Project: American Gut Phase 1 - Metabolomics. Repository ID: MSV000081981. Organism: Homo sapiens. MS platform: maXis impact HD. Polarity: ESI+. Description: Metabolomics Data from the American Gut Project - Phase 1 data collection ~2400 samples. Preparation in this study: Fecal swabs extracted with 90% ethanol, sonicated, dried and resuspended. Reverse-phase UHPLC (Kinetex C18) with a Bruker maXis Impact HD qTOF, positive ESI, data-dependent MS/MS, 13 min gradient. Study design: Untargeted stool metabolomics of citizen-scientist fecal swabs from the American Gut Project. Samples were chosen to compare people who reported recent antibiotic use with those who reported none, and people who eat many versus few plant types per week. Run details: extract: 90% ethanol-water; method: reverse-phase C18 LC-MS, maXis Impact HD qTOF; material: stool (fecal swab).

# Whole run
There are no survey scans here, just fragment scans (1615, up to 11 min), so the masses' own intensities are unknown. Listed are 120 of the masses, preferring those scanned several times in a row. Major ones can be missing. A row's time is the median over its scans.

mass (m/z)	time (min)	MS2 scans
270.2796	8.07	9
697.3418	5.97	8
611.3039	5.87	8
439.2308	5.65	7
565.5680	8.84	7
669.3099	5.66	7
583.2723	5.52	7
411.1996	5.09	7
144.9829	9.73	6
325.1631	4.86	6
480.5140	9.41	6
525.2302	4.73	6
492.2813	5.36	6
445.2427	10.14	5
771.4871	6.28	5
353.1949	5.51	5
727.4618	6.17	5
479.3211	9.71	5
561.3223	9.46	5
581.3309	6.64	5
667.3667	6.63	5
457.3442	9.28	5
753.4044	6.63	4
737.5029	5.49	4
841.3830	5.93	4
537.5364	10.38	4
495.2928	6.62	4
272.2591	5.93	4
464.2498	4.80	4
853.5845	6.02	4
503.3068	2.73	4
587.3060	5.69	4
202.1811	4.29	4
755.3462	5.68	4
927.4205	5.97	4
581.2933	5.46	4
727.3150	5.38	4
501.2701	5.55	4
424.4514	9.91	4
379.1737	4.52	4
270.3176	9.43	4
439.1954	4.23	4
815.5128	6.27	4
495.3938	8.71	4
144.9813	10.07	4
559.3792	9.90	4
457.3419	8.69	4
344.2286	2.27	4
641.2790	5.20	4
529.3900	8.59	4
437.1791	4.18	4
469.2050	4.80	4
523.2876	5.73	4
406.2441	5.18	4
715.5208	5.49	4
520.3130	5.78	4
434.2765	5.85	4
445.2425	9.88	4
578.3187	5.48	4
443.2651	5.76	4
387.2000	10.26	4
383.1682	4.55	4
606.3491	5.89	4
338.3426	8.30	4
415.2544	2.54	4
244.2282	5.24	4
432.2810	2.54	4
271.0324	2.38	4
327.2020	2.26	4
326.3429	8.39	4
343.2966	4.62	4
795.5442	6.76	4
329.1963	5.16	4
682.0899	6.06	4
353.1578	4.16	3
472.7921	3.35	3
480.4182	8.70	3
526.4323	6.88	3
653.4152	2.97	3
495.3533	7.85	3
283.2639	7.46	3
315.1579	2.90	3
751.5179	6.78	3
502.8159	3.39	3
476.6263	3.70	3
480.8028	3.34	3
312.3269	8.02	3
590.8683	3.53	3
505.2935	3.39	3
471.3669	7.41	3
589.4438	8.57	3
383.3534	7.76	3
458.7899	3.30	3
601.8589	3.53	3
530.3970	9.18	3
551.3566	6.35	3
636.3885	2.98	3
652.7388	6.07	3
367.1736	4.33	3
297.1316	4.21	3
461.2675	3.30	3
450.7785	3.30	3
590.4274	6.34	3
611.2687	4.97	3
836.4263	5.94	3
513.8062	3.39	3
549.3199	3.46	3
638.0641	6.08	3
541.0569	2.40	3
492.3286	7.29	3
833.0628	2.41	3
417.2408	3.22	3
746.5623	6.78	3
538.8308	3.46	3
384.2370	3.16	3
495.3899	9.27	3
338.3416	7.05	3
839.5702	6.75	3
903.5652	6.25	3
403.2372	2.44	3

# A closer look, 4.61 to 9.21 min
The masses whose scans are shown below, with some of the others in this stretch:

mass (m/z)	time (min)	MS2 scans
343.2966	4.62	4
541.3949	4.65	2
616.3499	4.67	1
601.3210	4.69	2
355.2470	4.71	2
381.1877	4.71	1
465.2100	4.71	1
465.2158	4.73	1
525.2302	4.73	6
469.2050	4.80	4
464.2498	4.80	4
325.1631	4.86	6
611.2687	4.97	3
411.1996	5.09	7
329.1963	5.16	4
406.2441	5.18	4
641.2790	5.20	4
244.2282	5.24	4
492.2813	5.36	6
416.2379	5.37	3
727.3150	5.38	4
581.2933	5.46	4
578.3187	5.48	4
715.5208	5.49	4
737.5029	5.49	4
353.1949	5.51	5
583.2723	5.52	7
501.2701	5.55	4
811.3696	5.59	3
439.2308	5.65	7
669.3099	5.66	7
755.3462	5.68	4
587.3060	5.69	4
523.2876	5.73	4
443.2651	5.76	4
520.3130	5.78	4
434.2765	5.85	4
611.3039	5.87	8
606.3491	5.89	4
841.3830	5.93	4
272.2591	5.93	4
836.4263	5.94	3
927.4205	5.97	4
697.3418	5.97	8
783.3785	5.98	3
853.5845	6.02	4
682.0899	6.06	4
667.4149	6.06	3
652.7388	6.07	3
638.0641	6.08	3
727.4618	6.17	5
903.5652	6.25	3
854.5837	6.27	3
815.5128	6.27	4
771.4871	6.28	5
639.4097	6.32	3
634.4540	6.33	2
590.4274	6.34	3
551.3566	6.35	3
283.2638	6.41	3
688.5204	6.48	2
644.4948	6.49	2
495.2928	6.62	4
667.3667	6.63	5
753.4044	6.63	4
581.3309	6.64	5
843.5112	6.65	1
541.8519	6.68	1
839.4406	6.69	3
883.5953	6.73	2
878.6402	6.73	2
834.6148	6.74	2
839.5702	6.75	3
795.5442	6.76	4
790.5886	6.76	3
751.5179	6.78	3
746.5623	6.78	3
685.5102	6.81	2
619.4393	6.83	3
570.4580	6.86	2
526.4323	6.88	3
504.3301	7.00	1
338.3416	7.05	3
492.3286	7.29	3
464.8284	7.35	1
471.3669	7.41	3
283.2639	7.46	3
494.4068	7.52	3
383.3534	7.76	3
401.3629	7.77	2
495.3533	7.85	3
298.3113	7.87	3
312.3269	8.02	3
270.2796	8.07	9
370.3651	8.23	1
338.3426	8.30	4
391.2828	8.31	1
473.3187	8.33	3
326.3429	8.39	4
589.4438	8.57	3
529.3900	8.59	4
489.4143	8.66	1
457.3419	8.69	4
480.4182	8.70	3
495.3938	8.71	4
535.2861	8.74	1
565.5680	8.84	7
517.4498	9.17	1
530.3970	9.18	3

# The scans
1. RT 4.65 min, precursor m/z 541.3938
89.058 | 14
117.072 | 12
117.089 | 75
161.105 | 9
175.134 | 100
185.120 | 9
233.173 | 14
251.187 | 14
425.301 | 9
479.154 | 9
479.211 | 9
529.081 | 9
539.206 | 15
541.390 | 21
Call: Ion formula C27H57O10+; adduct and structure open.

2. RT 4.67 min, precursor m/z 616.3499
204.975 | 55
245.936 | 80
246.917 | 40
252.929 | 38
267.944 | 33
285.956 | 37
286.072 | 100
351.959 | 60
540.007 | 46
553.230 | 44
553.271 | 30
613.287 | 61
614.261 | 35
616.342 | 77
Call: No annotation.

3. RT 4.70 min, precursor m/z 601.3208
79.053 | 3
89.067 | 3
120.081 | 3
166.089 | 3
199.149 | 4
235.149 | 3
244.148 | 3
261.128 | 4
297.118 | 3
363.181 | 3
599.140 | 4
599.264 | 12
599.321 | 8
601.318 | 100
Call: Fragments with one fitting formula: 120.081 C8H10N+, 79.053 C6H7+.

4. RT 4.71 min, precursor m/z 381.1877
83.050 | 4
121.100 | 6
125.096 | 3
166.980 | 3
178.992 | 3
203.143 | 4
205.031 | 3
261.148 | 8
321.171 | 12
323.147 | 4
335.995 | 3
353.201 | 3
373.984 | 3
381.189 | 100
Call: Ion formula probably C18H30NaO7+. (p = 0.59).
Peak formulas, by exact mass:
  121.100 C9H13+
  125.096 C8H13O+
  203.143 C14H19O+
  205.031 C5H10NaO7+
  261.148 C16H21O3+
  321.171 C18H25O5+
  381.189 C18H30NaO7+ (precursor)

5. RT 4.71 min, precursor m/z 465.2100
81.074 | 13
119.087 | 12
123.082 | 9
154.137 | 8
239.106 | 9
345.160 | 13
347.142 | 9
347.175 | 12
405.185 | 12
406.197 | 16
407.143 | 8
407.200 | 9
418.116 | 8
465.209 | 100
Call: Ion formula probably C22H34NaO9+. This scan alone may not settle the call.

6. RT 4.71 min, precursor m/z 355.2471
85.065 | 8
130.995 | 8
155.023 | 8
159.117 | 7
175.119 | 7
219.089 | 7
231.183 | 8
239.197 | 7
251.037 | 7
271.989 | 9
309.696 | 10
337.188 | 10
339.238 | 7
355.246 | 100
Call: Ion formula probably C18H36NaO5+. Another ion of the same compound would help confirm this.

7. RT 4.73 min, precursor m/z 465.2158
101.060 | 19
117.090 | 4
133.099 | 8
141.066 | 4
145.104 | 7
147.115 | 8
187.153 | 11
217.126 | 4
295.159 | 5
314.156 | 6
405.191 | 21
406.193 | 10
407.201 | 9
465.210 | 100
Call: Fragments with one fitting formula: 101.060 C5H9O2+.

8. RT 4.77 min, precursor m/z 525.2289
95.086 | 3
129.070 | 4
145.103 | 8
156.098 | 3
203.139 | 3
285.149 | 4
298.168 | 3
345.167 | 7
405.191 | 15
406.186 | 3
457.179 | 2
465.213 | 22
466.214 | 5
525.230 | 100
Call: Ion formula probably C24H38NaO11+. This scan alone may not settle the call. (p = 0.82).
Peak formulas, by exact mass:
  95.086 C7H11+
  129.070 C10H9+
  285.149 C18H21O3+
  345.167 C18H26NaO5+
  405.191 C22H29O7+
  465.213 C24H33O9+
  525.230 C24H38NaO11+ (precursor)

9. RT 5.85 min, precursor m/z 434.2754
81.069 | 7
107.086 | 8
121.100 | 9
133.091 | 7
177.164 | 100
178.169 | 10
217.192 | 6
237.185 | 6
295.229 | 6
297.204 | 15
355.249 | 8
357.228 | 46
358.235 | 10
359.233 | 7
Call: C21H40NO8+; most likely C21H36O8 as [M+NH4]+. No structure assigned. (p = 0.95). Likely class: Carboxylic acids and derivatives.
Structure candidates for C21H36O8 [M+NH4]+, most likely first:
  [7-acetyloxy-4,4-bis(3-acetyloxypropyl)heptyl] acetate, CC(=O)OCCCC(CCCOC(C)=O)(CCCOC(C)=O)CCCOC(C)=O, p=0.07
  [(2S,3S,4R)-2,3,4-triacetyloxytridecyl] acetate, CCCCCCCCCC(OC(C)=O)C(OC(C)=O)C(COC(C)=O)OC(C)=O, p=0.05
  not listed, p=0.88
Peak formulas, by exact mass:
  107.086 C8H11+
  177.164 C13H21+
  237.185 C15H25O2+
  297.204 C17H29O4+
  355.249 C20H35O5+ loss of CH5NO3
  357.228 C19H33O6+ loss of C2H7NO2

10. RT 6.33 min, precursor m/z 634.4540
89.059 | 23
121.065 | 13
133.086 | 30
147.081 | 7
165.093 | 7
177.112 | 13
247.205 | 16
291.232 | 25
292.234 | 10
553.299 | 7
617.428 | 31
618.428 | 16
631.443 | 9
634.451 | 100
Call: Nonoxynol-9, CCCCCCCCCc1ccc(OCCOCCOCCOCCOCCOCCOCCOCCOCCO)cc1 or a close isomer (C33H60O10, [M+NH4]+). (p = 0.95).
Structure candidates for C33H60O10 [M+NH4]+, most likely first:
  Nonoxynol-9, CCCCCCCCCc1ccc(OCCOCCOCCOCCOCCOCCOCCOCCOCCO)cc1, p=0.28
  CCCCCCC(C)(C)c1ccc(OCCOCCOCCOCCOCCOCCOCCOCCOCCO)cc1, p=0.07
  CCC(C)CC(C)(CC)c1ccc(OCCOCCOCCOCCOCCOCCOCCOCCOCCO)cc1, p=0.03
  not listed, p=0.62
Peak formulas, by exact mass:
  89.059 C4H9O2+
  121.065 C8H9O+
  247.205 C17H27O+
  291.232 C19H31O2+
  617.428 C33H61O10+ loss of NH3
  634.451 C33H64NO10+ (precursor)

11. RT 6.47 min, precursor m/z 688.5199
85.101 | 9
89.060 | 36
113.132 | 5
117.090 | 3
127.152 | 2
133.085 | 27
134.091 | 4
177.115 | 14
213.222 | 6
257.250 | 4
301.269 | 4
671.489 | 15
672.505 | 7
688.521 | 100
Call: Ion formula C34H74NO12+; adduct and structure open. (p = 0.95). Likely class: Organooxygen compounds.
Peak formulas, by exact mass:
  85.101 C6H13+
  89.060 C4H9O2+
  113.132 C8H17+
  117.090 C6H13O2+
  671.489 C34H71O12+ loss of NH3
  688.521 C34H74NO12+ (precursor)

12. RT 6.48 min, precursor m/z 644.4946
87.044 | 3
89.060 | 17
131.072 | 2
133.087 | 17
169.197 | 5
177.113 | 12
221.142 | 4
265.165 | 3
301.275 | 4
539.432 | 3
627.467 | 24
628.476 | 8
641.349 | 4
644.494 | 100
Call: C32H70NO11+; most likely C32H66O11 as [M+NH4]+. No structure assigned. (p = 0.94). Likely class: Organooxygen compounds.
Structure candidates for C32H66O11 [M+NH4]+, most likely first:
  CCCCCCCCCCCCOCCOCCOCCOCCOCCOCCOCCOCCOCCOCCO, p=0.51
  not listed, p=0.49
Peak formulas, by exact mass:
  87.044 C4H7O2+
  89.060 C4H9O2+
  265.165 C12H25O6+
  627.467 C32H67O11+ loss of NH3
  644.494 C32H70NO11+ (precursor)

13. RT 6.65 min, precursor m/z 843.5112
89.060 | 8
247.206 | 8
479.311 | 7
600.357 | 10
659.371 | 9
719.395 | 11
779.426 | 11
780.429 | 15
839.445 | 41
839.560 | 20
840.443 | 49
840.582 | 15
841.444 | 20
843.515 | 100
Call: Fragments with one fitting formula: 89.060 C4H9O2+.

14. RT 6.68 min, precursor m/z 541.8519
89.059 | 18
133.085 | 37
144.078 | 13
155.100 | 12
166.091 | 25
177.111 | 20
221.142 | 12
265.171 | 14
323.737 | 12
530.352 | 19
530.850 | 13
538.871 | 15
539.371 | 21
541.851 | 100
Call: Fragments with one fitting formula: 89.059 C4H9O2+.

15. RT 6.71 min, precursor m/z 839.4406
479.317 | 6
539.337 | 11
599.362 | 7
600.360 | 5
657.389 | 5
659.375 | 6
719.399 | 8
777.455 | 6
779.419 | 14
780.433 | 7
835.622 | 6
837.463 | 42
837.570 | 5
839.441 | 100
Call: Ion formula probably C41H68NaO16+. This scan alone may not settle the call.

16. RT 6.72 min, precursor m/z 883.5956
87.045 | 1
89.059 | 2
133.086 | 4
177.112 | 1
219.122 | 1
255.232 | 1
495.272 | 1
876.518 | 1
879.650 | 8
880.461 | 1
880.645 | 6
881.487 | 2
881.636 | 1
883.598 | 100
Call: Ion formula probably C43H88NaO16+. Another ion of the same compound would help confirm this.

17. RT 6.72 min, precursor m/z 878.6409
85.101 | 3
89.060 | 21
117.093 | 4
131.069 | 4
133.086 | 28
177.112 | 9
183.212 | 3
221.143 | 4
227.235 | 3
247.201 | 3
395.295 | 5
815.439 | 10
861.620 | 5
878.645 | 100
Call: [M+NH4]+ of C43H88O16; a weak lead is CCCCCCCCCCCCCOCCOCCOCCOCCOCCOCCOCCOCCOCCOCCOCCOCCOCCOCCOCCO or something close to it. (p = 0.68). Likely class: Organooxygen compounds.
Peak formulas, by exact mass:
  85.101 C6H13+
  89.060 C4H9O2+
  227.235 C15H31O+
  395.295 C27H39O2+
  878.645 C43H92NO16+ (precursor)

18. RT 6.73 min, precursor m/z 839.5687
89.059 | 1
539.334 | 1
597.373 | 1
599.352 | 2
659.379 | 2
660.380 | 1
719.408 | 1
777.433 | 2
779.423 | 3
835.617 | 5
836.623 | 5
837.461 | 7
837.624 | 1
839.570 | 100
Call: Ion formula probably C41H84NaO15+. Another ion of the same compound would help confirm this.

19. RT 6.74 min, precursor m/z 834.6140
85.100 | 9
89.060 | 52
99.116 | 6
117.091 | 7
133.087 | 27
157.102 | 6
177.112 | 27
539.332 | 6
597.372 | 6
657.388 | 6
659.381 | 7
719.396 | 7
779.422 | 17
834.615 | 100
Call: Ion formula probably C41H88NO15+. This scan alone may not settle the call. (p = 0.72).
Structure candidates for C41H84O15 [M+NH4]+, most likely first:
  CCCCCCCCCCCCCOCCOCCOCCOCCOCCOCCOCCOCCOCCOCCOCCOCCOCCOCCO, p=0.30
  not listed, p=0.70
Peak formulas, by exact mass:
  89.060 C4H9O2+
  99.116 C7H15+
  117.091 C6H13O2+
  834.615 C41H88NO15+ (precursor)

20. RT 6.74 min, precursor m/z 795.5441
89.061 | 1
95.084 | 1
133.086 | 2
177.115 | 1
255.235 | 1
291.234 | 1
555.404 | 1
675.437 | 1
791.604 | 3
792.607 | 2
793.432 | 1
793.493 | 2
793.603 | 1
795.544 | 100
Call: Ion formula probably C39H80NaO14+. Another ion of the same compound would help confirm this.

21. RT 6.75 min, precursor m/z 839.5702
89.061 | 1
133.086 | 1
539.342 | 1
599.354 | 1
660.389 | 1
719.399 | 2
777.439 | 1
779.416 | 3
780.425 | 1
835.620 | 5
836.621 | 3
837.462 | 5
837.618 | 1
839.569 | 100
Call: Ion formula probably C41H84NaO15+. Another ion of the same compound would help confirm this.

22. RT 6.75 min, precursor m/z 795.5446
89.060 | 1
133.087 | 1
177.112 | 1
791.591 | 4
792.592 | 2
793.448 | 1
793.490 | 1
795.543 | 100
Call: Ion formula C39H80NaO14+; adduct and structure open. Another ion of the same compound would help confirm this.

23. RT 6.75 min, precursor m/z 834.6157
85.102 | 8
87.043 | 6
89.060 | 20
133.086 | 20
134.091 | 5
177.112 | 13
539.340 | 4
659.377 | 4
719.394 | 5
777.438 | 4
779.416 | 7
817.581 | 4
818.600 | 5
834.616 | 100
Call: Ion formula probably C41H88NO15+. This scan alone may not settle the call. (p = 0.74).
Structure candidates for C41H84O15 [M+NH4]+, most likely first:
  CCCCCCCCCCCCCOCCOCCOCCOCCOCCOCCOCCOCCOCCOCCOCCOCCOCCOCCO, p=0.30
  not listed, p=0.70
Peak formulas, by exact mass:
  85.102 C6H13+
  87.043 C4H7O2+
  89.060 C4H9O2+
  834.616 C41H88NO15+ (precursor)

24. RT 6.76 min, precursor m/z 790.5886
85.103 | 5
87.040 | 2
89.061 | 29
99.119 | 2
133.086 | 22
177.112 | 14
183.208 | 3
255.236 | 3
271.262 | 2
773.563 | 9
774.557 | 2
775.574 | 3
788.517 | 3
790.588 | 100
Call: C39H84NO14+; most likely C39H80O14 as [M+NH4]+. No structure assigned. (p = 0.88). Likely class: Organooxygen compounds.
Structure candidates for C39H80O14 [M+NH4]+, most likely first:
  CCCCCCCCCCCCCOCCOCCOCCOCCOCCOCCOCCOCCOCCOCCOCCOCCOCCO, p=0.37
  CC(C)CCCCCCCCCCOCCOCCOCCOCCOCCOCCOCCOCCOCCOCCOCCOCCOCCO, p=0.06
  not listed, p=0.57
Peak formulas, by exact mass:
  89.061 C4H9O2+
  271.262 C17H35O2+
  773.563 C39H81O14+ loss of NH3
  774.557 C38H80NO14+ loss of CH4
  790.588 C39H84NO14+ (precursor)

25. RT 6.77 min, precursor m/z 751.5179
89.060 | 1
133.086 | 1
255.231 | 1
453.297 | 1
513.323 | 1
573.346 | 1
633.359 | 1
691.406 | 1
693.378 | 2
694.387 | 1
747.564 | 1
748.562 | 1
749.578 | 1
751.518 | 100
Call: Ion formula C37H76NaO13+; adduct and structure open. Another ion of the same compound would help confirm this.

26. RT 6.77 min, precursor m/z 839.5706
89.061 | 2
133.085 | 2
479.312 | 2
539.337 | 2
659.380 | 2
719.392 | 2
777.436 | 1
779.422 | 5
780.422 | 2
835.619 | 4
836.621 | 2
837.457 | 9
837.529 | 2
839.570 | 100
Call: Ion formula probably C41H84NaO15+. Another ion of the same compound would help confirm this.

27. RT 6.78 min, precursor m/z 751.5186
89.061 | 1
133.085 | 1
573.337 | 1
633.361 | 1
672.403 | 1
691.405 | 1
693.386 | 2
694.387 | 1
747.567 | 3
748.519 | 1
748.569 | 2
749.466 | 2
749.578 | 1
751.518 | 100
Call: Ion formula C37H76NaO13+; adduct and structure open. Another ion of the same compound would help confirm this.

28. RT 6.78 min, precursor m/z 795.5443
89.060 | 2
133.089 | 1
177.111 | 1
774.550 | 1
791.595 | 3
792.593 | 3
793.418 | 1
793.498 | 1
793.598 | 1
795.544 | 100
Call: Appears at about the same time as scan 24, and the two masses fit one molecule, C39H80O14, as [M+NH4]+ there and [M+Na]+ here. The ion is then C39H80NaO14+.

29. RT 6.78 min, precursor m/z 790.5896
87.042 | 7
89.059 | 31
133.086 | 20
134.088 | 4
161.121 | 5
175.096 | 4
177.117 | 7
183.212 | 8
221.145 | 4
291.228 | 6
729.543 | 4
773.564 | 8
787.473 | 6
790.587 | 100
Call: Ion formula probably C39H84NO14+. (p = 0.58).
Structure candidates for C39H80O14 [M+NH4]+, most likely first:
  CCCCCCCCCCCCCOCCOCCOCCOCCOCCOCCOCCOCCOCCOCCOCCOCCOCCO, p=0.08
  CC(C)CCCCCCCCCCOCCOCCOCCOCCOCCOCCOCCOCCOCCOCCOCCOCCOCCO, p=0.05
  not listed, p=0.87
Peak formulas, by exact mass:
  89.059 C4H9O2+
  175.096 C8H15O4+
  773.564 C39H81O14+ loss of NH3
  790.587 C39H84NO14+ (precursor)

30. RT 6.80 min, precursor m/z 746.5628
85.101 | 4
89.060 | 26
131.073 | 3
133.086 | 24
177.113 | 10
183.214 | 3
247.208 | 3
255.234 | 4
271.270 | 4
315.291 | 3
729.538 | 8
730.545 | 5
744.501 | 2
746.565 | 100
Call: C37H80NO13+; most likely C37H76O13 as [M+NH4]+. No structure assigned. (p = 0.75).
Structure candidates for C37H76O13 [M+NH4]+, most likely first:
  CCCCCCCCCCCCCOCCOCCOCCOCCOCCOCCOCCOCCOCCOCCOCCOCCO, p=0.22
  CC(C)CCCCCCCCCCOCCOCCOCCOCCOCCOCCOCCOCCOCCOCCOCCOCCO, p=0.05
  not listed, p=0.73
Peak formulas, by exact mass:
  85.101 C6H13+
  89.060 C4H9O2+
  729.538 C37H77O13+ loss of NH3
  746.565 C37H80NO13+ (precursor)

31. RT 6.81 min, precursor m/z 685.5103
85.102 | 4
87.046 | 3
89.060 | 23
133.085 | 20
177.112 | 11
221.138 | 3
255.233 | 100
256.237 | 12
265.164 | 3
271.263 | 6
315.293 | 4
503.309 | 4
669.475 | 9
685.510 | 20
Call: Ion formula probably C35H73O12+. (p = 0.61).
Structure candidates for C35H72O12 [M+H]+, most likely first:
  CCCCCCCCCCCCCOCCOCCOCCOCCOCCOCCOCCOCCOCCOCCOCCO, p=0.44
  not listed, p=0.56
Peak formulas, by exact mass:
  85.102 C6H13+
  89.060 C4H9O2+
  255.233 C16H31O2+
  271.263 C17H35O2+
  669.475 C34H69O12+ loss of CH4
  685.510 C35H73O12+ (precursor)

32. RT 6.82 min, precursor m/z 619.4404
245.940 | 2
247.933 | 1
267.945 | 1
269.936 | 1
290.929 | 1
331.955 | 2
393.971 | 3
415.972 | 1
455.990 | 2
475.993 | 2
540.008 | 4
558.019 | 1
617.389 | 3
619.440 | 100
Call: Ion formula probably C31H64NaO10+. Another ion of the same compound would help confirm this.

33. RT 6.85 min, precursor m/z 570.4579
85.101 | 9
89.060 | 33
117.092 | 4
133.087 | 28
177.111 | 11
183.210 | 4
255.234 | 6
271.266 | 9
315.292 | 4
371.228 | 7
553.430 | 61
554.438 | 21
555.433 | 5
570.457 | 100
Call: C29H64NO9+; most likely C29H60O9 as [M+NH4]+. No structure assigned. (p = 0.95). Likely class: Organooxygen compounds.
Structure candidates for C29H60O9 [M+NH4]+, most likely first:
  CCCCCCCCCCCCCOCCOCCOCCOCCOCCOCCOCCOCCO, p=0.33
  CC(C)CCCCCCCCCCOCCOCCOCCOCCOCCOCCOCCOCCO, p=0.07
  not listed, p=0.60
Peak formulas, by exact mass:
  85.101 C6H13+
  89.060 C4H9O2+
  183.210 C13H27+
  371.228 C16H35O9+
  553.430 C29H61O9+ loss of NH3
  570.457 C29H64NO9+ (precursor)

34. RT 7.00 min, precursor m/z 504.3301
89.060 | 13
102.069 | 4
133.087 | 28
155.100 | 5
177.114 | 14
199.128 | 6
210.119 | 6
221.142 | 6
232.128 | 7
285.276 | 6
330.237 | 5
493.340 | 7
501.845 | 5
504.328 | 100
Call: Fragments with one fitting formula: 89.060 C4H9O2+.

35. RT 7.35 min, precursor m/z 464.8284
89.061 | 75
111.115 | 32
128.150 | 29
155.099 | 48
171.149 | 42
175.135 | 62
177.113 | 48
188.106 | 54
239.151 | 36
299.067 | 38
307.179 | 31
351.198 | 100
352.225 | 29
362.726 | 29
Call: Fragments with one fitting formula: 171.149 C9H19N2O+.

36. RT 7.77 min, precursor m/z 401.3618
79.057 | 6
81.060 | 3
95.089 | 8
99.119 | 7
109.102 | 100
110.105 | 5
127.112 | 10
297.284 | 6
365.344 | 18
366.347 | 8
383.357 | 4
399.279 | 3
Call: Ion formula C24H49O4+; adduct and structure open. Another ion of the same compound would help confirm this. (p = 0.92).
Peak formulas, by exact mass:
  109.102 C8H13+
  127.112 C8H15O+

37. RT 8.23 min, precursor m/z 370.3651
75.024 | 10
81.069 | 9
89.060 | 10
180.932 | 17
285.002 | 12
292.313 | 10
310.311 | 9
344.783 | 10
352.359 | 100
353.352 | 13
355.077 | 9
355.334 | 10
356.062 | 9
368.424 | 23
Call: Ion formula C23H48NO2+; adduct and structure open. This scan alone may not settle the call. (p = 0.94).
Peak formulas, by exact mass:
  81.069 C6H9+
  310.311 C20H40NO+ loss of C3H8O
  352.359 C23H46NO+ loss of H2O

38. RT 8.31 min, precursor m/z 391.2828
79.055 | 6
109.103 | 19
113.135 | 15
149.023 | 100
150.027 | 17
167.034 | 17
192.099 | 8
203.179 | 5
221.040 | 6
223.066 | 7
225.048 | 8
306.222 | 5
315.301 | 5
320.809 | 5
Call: C24H39O4+; most likely C24H38O4 as [M+H]+. No structure assigned. (p = 0.93). Likely class: Benzene and substituted derivatives.
Peak formulas, by exact mass:
  79.055 C6H7+
  149.023 C8H5O3+
  167.034 C8H7O4+
  203.179 C15H23+

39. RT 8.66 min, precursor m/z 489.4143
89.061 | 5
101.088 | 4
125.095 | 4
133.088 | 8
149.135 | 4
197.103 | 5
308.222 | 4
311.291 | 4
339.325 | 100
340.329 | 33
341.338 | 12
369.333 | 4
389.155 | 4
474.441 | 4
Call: C28H57O6+; most likely C28H56O6 as [M+H]+. No structure assigned. (p = 0.92). Likely class: Fatty Acyls.
Structure candidates for C28H56O6 [M+H]+, most likely first:
  CCCCCCCCCCCCCCCCCCCC(=O)OCCOCCOCCOCCO (in silico), p=0.14
  CCCCCCCCC=CCCCCCCCCOCCOCCOCCOCCOCCO, p=0.03
  not listed, p=0.83
Peak formulas, by exact mass:
  125.095 C8H13O+
  339.325 C22H43O2+

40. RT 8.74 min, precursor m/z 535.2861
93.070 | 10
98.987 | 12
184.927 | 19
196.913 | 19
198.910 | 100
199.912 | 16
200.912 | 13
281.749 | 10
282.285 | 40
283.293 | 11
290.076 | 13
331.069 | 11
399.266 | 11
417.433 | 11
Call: Fragments with one fitting formula: 93.070 C7H9+.

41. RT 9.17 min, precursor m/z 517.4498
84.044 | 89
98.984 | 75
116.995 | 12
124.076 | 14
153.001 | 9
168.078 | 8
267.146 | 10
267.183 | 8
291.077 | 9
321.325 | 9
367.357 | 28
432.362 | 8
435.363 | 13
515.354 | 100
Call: Fragments with one fitting formula: 124.076 C7H10NO+, 84.044 C4H6NO+.

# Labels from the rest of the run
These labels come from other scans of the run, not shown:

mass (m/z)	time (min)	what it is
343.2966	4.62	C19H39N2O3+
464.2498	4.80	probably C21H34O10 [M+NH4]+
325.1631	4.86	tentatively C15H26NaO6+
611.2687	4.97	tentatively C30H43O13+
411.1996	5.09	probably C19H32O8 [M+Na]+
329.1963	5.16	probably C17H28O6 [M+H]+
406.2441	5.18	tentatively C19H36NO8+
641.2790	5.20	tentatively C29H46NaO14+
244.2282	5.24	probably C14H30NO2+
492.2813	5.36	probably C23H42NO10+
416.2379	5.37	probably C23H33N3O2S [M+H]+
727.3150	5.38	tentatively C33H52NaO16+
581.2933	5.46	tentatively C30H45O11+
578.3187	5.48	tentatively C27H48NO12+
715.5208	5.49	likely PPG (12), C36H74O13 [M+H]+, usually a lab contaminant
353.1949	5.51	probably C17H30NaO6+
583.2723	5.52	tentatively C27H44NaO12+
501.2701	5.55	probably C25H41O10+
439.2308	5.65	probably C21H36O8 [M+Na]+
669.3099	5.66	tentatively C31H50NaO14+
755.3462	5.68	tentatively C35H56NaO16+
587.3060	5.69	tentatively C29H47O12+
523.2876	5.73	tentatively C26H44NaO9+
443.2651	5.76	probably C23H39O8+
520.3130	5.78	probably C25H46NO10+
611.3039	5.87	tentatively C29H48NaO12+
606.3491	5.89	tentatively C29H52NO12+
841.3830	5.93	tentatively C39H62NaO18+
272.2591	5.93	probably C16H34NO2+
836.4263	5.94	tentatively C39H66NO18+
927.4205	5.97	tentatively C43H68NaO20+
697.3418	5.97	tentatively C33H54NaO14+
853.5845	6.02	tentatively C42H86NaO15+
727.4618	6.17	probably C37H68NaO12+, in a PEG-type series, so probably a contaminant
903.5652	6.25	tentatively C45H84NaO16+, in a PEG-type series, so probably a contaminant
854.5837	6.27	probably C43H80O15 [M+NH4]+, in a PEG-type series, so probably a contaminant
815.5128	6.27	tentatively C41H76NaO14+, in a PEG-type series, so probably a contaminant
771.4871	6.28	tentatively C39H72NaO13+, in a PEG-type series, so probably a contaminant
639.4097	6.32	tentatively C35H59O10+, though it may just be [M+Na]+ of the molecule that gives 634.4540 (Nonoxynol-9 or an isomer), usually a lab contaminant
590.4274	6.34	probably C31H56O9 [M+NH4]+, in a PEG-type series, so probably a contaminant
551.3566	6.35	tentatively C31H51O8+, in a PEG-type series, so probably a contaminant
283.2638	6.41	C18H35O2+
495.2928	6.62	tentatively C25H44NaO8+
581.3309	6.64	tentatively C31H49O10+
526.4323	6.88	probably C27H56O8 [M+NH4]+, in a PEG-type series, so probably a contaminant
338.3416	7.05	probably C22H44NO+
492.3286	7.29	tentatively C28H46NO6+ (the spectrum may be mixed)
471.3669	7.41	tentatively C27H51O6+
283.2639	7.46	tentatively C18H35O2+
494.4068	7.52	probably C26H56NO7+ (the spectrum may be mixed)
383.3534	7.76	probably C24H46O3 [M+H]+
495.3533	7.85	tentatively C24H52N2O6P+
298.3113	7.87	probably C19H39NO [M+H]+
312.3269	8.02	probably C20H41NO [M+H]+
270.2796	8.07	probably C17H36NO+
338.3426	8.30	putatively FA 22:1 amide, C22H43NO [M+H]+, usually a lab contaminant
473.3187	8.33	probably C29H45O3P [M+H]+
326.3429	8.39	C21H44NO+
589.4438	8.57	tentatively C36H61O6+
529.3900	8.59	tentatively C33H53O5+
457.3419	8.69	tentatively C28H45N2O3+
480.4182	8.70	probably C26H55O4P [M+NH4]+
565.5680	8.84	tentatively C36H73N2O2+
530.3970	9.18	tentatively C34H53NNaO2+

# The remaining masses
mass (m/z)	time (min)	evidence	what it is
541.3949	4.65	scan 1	probably C27H57O10+
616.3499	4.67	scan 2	no label
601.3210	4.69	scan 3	no label
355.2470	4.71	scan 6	tentatively C18H36NaO5+
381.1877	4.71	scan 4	tentatively C18H30NaO7+
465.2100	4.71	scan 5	tentatively C22H34NaO9+
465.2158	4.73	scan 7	no label
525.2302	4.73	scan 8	tentatively C24H38NaO11+
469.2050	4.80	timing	probably [M+Na]+ of the molecule that gives 464.2498 (C21H34O10)
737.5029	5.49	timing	probably [M+Na]+ of the molecule that gives 715.5208 (likely PPG (12)), usually a lab contaminant
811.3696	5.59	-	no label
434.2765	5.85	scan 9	probably C21H36O8 [M+NH4]+
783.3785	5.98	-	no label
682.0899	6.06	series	probably a PEG-type polymer or detergent, in a series 44.026 Da apart in neutral mass
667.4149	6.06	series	probably a PEG-type polymer or detergent, in a series 44.026 Da apart in neutral mass
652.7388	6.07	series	probably a PEG-type polymer or detergent, in a series 44.026 Da apart in neutral mass
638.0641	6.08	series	probably a PEG-type polymer or detergent, in a series 44.026 Da apart in neutral mass
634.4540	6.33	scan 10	Nonoxynol-9 or an isomer, C33H60O10 [M+NH4]+, usually a lab contaminant
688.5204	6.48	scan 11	C34H74NO12+, in a PEG-type series, so probably a contaminant
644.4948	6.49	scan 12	probably C32H66O11 [M+NH4]+, in a PEG-type series, so probably a contaminant
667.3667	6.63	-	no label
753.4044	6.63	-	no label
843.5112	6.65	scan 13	no label
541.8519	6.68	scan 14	no label
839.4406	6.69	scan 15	tentatively C41H68NaO16+
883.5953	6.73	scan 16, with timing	probably [M+Na]+ of the molecule that gives 878.6402 (C43H88O16), usually a lab contaminant
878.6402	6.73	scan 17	tentatively CCCCCCCCCCCCCOCCOCCOCCOCCOCCOCCOCCOCCOCCOCCOCCOCCOCCOCCOCCO or an isomer, C43H88O16 [M+NH4]+, usually a lab contaminant
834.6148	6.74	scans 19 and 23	tentatively C41H88NO15+, in a PEG-type series, so probably a contaminant
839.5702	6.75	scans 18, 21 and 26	tentatively C41H84NaO15+, in a PEG-type series, so probably a contaminant
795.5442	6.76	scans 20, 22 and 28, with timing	probably [M+Na]+ of the molecule that gives 790.5886 (C39H80O14), in a PEG-type series, so probably a contaminant
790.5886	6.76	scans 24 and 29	probably C39H80O14 [M+NH4]+, in a PEG-type series, so probably a contaminant
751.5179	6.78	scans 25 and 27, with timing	probably [M+Na]+ of the molecule that gives 746.5623 (C37H76O13), in a PEG-type series, so probably a contaminant
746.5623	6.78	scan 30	probably C37H76O13 [M+NH4]+, in a PEG-type series, so probably a contaminant
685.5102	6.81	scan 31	tentatively C35H73O12+
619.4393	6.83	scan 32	tentatively C31H64NaO10+
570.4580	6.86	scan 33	probably C29H60O9 [M+NH4]+, in a PEG-type series, so probably a contaminant
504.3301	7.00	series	probably a PEG-type polymer or detergent, in a series 44.026 Da apart in neutral mass
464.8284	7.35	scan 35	no label
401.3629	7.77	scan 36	probably C24H49O4+
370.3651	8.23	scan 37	probably C23H48NO2+
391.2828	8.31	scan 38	probably C24H38O4 [M+H]+
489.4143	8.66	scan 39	probably C28H56O6 [M+H]+
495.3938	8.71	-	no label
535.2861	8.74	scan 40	no label
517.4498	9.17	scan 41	no label

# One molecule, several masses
- At 4.80 min, 2 masses probably come from one molecule, C21H34O10: 464.2498 [M+NH4]+ and 469.2050 [M+Na]+.
- At 5.49 min, 2 masses probably come from one molecule, likely PPG (12) (C36H74O13), usually a lab contaminant: 715.5208 [M+H]+ and 737.5029 [M+Na]+.
- At 6.73 min, 2 masses probably come from one molecule, tentatively CCCCCCCCCCCCCOCCOCCOCCOCCOCCOCCOCCOCCOCCOCCOCCOCCOCCOCCOCCO or an isomer (C43H88O16), usually a lab contaminant: 878.6402 [M+NH4]+ and 883.5953 [M+Na]+.
- At 6.76 min, 2 masses probably come from one molecule, C39H80O14, in a PEG-type series, so probably a contaminant: 790.5886 [M+NH4]+ and 795.5442 [M+Na]+.
- At 6.78 min, 2 masses probably come from one molecule, C37H76O13, in a PEG-type series, so probably a contaminant: 746.5623 [M+NH4]+ and 751.5179 [M+Na]+.